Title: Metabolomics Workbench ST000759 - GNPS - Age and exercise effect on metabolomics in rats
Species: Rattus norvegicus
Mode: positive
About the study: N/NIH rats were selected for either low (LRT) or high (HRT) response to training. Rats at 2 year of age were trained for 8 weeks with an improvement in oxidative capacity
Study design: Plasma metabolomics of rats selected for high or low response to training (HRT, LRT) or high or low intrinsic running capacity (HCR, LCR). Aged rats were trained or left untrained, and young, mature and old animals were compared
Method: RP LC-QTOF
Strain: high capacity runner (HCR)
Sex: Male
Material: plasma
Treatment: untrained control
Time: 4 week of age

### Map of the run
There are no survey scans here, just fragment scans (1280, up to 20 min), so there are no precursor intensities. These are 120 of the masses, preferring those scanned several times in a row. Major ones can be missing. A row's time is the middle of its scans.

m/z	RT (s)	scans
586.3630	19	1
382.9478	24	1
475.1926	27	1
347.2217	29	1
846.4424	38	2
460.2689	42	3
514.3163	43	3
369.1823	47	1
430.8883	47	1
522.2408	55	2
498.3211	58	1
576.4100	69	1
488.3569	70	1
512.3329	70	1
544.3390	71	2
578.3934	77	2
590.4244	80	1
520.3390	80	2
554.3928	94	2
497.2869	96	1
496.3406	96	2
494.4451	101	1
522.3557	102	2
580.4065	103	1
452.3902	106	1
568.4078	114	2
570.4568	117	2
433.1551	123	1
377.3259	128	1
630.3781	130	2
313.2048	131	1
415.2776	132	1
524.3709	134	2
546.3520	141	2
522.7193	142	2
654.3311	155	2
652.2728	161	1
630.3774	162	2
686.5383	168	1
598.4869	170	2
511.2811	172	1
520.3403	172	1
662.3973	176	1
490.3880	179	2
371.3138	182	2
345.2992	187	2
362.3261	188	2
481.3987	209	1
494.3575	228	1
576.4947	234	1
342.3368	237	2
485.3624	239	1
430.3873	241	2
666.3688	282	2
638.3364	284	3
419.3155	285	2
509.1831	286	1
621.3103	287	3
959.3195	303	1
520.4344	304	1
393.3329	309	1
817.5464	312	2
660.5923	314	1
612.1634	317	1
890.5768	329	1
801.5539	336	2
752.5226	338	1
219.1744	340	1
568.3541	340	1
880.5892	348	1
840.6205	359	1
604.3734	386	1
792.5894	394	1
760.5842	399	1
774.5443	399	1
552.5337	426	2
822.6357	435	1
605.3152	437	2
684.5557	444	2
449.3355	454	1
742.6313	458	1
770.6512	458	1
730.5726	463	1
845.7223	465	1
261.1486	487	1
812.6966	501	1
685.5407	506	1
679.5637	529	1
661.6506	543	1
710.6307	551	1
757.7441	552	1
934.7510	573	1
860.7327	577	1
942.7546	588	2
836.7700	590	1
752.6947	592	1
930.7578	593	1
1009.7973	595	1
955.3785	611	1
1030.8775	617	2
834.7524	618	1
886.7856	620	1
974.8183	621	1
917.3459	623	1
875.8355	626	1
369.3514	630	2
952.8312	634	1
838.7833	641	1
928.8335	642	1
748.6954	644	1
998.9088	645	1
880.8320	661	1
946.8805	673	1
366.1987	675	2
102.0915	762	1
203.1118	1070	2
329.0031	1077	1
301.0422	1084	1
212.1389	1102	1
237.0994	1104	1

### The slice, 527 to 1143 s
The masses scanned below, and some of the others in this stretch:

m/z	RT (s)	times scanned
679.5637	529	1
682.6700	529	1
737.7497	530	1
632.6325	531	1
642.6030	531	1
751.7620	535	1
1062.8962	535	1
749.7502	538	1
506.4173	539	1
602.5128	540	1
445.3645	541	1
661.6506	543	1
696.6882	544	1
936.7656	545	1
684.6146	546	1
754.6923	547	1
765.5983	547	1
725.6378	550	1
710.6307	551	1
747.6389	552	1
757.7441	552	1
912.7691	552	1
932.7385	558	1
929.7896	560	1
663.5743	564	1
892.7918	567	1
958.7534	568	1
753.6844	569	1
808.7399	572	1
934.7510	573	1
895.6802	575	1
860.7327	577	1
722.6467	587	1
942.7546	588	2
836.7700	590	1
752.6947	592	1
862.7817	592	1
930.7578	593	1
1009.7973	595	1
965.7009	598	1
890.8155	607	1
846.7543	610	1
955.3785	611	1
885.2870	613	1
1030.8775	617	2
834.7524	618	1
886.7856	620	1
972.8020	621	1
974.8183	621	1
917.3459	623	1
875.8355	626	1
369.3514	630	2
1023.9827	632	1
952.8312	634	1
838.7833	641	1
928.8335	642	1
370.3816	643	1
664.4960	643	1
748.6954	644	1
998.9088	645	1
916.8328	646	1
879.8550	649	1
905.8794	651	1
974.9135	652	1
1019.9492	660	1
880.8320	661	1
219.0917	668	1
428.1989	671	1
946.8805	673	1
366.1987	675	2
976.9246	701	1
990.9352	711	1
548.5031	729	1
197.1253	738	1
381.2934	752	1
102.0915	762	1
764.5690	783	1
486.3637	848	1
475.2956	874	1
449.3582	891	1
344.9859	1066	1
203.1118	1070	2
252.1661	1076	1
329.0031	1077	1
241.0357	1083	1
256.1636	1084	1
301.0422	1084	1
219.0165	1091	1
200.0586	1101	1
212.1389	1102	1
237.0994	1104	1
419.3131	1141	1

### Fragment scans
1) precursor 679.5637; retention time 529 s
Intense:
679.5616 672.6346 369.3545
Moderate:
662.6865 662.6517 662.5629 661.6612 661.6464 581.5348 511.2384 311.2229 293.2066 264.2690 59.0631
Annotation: Ion formula probably C45H75O4+. This scan alone may not settle the call.

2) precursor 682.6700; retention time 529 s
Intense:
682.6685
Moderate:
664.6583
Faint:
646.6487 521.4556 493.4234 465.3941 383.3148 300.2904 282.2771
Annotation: A weak lead: Cer 43:0;O3, C43H87NO4, [M+H]+. (p = 0.53).
Annotated peaks:
  300.2904 = C18H38NO2+
  646.6487 = C43H84NO2+
  664.6583 = C43H86NO3+
  682.6685 = precursor

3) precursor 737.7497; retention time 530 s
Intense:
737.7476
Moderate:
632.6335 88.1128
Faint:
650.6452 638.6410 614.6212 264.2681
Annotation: By mass alone: 88.1128 C5H14N+. Formula candidates: C47H97N2O3+ 0.48.

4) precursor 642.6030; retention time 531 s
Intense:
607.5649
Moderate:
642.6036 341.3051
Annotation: Ion formula probably C39H80NO5+.
Annotated peaks:
  341.3051 = C21H41O3+
  607.5649 = C39H75O4+
  642.6036 = precursor

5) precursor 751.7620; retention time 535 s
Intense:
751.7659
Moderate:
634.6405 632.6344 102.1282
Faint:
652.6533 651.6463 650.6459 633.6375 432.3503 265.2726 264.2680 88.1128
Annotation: By mass alone: 102.1282 C6H16N+, 88.1128 C5H14N+. Formula candidates: C48H99N2O3+ 0.21.

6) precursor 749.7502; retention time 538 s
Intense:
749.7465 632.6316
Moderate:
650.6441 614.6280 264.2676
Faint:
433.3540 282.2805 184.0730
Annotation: Probably Cer 48:2;O2, C48H93NO3, as [M+NH4]+. (p = 0.89).
Annotated peaks:
  264.2676 = C18H34N+
  282.2805 = C18H36NO+
  632.6316 = C42H82NO2+
  650.6441 = C42H84NO3+
  749.7465 = precursor

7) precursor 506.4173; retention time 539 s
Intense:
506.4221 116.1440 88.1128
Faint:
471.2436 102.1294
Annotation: By mass alone: 116.1440 C7H18N+, 88.1128 C5H14N+. Formula candidates: C31H56NO4+ 0.26.

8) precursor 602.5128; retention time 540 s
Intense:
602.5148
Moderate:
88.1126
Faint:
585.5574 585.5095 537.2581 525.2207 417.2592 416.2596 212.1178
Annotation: By mass alone: 88.1126 C5H14N+. Formula candidates: C38H68NO4+ 0.16.

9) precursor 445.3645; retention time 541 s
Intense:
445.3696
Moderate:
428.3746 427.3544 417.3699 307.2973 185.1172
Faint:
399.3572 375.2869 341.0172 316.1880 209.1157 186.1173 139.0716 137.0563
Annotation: Losses from the precursor: H2O to 427.3544, CO to 417.3699, CH2O2 to 399.3572.

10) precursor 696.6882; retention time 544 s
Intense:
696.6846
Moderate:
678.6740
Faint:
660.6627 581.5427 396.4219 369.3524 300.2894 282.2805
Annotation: A weak lead: Cer 44:0;O3, C44H89NO4, [M+H]+. (p = 0.65).
Annotated peaks:
  282.2805 = C18H36NO+
  300.2894 = C18H38NO2+
  369.3524 = C27H45+
  396.4219 = C26H54NO+
  660.6627 = C44H86NO2+
  678.6740 = C44H88NO3+
  696.6846 = precursor

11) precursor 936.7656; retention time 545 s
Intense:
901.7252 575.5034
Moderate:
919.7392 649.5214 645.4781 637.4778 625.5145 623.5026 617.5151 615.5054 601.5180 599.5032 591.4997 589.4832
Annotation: Ion formula probably C59H102NO7+.
Annotated peaks:
  575.5034 = C37H67O4+
  589.4832 = C37H65O5+
  591.4997 = C37H67O5+
  599.5032 = C39H67O4+
  601.5180 = C39H69O4+
  617.5151 = C39H69O5+
  623.5026 = C41H67O4+
  649.5214 = C43H69O4+
  901.7252 = C59H97O6+
  919.7392 = C59H99O7+

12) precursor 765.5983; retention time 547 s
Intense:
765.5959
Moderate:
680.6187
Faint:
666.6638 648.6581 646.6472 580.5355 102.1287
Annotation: Ion formula probably C47H82NaO6+. Another ion of the same compound would help confirm this.

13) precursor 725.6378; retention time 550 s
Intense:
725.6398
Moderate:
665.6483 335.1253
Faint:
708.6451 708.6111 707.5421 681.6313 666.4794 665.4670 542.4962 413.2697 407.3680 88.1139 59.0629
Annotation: Ion formula probably C43H85N2O6+. Another ion of the same compound would help confirm this.

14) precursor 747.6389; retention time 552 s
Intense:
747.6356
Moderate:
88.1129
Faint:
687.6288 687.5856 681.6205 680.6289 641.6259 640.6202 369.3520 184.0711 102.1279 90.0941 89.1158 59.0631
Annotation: Ion formula probably C49H83N2O3+. Another ion of the same compound would help confirm this. (p = 0.73).
Annotated peaks:
  88.1129 = C5H14N+
  102.1279 = C6H16N+
  369.3520 = C27H45+
  681.6205 = C46H81O3+
  687.5856 = C46H75N2O2+
  687.6288 = C48H81NO+•
  747.6356 = precursor

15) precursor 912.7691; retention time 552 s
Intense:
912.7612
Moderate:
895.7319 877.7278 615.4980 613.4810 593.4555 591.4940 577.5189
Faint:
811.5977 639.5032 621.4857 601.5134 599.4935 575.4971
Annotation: The ion is C57H102NO7+.

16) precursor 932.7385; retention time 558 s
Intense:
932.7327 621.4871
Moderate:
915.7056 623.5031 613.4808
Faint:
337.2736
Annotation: Ion formula probably C59H98NO7+. (p = 0.59).
Annotated peaks:
  337.2736 = C21H37O3+
  613.4808 = C39H65O5+
  621.4871 = C41H65O4+
  623.5031 = C41H67O4+
  915.7056 = C59H95O7+
  932.7327 = precursor

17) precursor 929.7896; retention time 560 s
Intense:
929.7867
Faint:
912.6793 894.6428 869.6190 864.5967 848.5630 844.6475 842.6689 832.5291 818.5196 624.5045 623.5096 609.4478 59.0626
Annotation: Ion formula probably C57H105N2O7+. Another ion of the same compound would help confirm this.

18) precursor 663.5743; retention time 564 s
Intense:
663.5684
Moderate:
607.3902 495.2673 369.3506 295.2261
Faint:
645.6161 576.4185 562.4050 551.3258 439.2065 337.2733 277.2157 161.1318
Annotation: Ion formula probably C45H75O3+. This spectrum alone may not be enough to confirm it. (p = 0.62).
Annotated peaks:
  161.1318 = C12H17+
  277.2157 = C18H29O2+
  295.2261 = C18H31O3+
  337.2733 = C21H37O3+
  369.3506 = C27H45+
  663.5684 = precursor

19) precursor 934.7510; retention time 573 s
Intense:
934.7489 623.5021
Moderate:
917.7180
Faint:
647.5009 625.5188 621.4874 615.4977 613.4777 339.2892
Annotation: Ion C59H100NO7+, likely [M+NH4]+ of C59H96O7; structure open. (p = 0.89). Likely class: Glycerolipids.
Annotated peaks:
  339.2892 = C21H39O3+
  615.4977 = C39H67O5+
  621.4874 = C41H65O4+
  623.5021 = C41H67O4+
  625.5188 = C41H69O4+
  647.5009 = C43H67O4+
  917.7180 = C59H97O7+
  934.7489 = precursor

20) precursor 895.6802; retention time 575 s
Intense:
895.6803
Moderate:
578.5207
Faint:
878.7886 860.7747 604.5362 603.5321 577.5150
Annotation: Ion formula probably C57H92NaO6+.
Annotated peaks:
  577.5150 = C35H70NaO4+
  895.6803 = precursor

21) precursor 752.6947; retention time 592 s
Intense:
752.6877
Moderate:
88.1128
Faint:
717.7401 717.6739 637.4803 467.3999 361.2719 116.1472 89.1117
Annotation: By mass alone: 88.1128 C5H14N+. Formula candidates: C50H90NO3+ 0.13.

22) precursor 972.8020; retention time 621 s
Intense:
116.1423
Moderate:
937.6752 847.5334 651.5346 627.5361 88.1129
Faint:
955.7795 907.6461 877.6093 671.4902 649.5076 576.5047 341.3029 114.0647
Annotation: The ion is C63H106NO6+.

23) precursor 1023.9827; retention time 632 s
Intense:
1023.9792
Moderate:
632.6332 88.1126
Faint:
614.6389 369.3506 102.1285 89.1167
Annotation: By mass alone: 102.1285 C6H16N+, 88.1126 C5H14N+.

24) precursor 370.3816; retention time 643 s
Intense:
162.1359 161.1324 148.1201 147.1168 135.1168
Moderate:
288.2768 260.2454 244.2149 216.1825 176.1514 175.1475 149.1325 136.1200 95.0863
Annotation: By mass alone: 161.1324 C12H17+, 149.1325 C11H17+, 147.1168 C11H15+, 135.1168 C10H15+, 95.0863 C7H11+.

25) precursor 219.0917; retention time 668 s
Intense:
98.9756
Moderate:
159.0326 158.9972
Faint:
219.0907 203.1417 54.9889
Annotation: Likely metal adduct ion. (p = 0.71)

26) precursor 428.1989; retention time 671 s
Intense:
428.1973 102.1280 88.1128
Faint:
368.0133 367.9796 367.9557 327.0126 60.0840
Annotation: By mass alone: 102.1280 C6H16N+, 88.1128 C5H14N+. Formula candidates: C24H31NO4P+ 0.37; C25H31ClNO3+ 0.10.

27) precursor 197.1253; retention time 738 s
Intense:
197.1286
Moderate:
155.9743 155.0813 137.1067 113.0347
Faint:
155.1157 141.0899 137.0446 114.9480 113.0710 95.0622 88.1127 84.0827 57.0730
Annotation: Losses from the precursor: C2H2O to 155.1157. By mass alone: 88.1127 C5H14N+.

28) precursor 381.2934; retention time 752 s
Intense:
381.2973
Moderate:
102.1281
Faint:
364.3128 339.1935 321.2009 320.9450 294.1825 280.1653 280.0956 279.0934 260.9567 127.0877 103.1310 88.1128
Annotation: By mass alone: 127.0877 C6H11N2O+, 102.1281 C6H16N+, 88.1128 C5H14N+.

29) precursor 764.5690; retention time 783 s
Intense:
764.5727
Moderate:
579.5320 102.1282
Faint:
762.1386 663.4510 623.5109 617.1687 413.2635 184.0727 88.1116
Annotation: By mass alone: 102.1282 C6H16N+, 88.1116 C5H14N+.

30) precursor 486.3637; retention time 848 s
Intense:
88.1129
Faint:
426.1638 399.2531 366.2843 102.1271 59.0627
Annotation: By mass alone: 102.1271 C6H16N+, 88.1129 C5H14N+.

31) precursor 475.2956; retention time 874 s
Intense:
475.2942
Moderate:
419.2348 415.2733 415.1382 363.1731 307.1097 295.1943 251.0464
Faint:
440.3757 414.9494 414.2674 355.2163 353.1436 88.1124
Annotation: Losses from the precursor: C4H8 to 419.2348, C2H4O2 to 415.2733. By mass alone: 88.1124 C5H14N+.

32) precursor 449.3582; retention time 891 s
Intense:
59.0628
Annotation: Ion formula probably C26H50NaO4+. Another ion of the same compound would help confirm this.

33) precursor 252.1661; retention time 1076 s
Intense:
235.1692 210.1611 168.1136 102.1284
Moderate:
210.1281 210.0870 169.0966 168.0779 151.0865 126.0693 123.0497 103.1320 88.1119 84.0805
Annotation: By mass alone: 88.1119 C5H14N+, 84.0805 C5H10N+.

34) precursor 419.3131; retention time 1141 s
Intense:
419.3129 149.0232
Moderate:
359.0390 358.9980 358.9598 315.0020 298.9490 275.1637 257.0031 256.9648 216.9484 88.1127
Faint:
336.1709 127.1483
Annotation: Ion C26H43O4+, likely [M+H]+ of C26H42O4; structure open.

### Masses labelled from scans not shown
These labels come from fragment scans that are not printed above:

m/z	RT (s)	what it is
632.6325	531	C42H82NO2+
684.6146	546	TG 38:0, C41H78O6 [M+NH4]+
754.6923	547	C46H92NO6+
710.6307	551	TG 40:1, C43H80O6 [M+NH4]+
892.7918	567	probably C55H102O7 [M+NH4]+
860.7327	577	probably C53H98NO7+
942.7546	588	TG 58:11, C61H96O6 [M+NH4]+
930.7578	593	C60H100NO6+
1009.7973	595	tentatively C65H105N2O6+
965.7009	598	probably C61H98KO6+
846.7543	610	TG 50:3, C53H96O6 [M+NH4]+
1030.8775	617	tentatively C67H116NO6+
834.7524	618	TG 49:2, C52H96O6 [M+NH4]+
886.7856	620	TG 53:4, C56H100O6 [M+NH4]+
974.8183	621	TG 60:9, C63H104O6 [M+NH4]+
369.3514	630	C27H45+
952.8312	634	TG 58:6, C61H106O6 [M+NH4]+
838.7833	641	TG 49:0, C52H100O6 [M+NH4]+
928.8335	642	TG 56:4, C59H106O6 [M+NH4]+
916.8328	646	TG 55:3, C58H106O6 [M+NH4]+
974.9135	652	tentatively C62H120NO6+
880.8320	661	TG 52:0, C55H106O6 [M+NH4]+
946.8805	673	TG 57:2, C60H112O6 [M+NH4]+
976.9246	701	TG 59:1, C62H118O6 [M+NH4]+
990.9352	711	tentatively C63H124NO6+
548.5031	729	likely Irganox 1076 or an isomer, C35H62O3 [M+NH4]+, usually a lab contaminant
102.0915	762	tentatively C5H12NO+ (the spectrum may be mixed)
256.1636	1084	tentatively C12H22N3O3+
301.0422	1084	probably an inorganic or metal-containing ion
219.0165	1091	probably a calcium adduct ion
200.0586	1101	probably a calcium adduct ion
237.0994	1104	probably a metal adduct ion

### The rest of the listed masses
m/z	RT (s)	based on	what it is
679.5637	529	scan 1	tentatively C45H75O4+
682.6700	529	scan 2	tentatively Cer 43:0;O3, C43H87NO4 [M+H]+
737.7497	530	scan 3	unassigned
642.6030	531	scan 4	tentatively C39H80NO5+
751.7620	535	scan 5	unassigned
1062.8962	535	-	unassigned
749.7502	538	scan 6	likely Cer 48:2;O2, C48H93NO3 [M+NH4]+
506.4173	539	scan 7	unassigned
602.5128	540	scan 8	unassigned
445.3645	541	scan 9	unassigned
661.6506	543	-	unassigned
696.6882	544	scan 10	tentatively Cer 44:0;O3, C44H89NO4 [M+H]+
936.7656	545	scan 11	tentatively C59H102NO7+
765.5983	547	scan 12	tentatively C47H82NaO6+
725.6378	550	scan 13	tentatively C43H85N2O6+
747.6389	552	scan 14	tentatively C49H83N2O3+
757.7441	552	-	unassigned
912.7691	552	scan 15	probably C57H102NO7+
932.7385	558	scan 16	tentatively C59H98NO7+
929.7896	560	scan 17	tentatively C57H105N2O7+
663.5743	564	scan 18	tentatively C45H75O3+
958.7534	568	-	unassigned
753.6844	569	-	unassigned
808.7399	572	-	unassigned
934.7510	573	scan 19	probably C59H96O7 [M+NH4]+
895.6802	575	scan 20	tentatively C57H92NaO6+
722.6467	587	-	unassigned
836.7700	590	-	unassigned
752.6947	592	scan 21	unassigned
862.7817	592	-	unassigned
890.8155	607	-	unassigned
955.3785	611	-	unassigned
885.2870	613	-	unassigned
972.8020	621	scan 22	probably C63H106NO6+
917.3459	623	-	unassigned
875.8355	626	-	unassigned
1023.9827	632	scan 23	unassigned
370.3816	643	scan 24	unassigned
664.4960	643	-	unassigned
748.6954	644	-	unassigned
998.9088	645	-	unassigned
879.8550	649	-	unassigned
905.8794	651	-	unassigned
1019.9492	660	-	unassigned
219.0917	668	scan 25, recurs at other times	probably a metal adduct ion (perhaps background, or a peak's tail)
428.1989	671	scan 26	unassigned
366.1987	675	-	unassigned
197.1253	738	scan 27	unassigned
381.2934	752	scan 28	unassigned
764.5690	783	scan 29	unassigned
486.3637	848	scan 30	unassigned
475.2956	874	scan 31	unassigned
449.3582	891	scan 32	tentatively C26H50NaO4+
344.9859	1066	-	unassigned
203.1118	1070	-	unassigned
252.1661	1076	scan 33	unassigned
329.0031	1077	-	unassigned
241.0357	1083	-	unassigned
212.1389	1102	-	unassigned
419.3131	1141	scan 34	probably C26H42O4 [M+H]+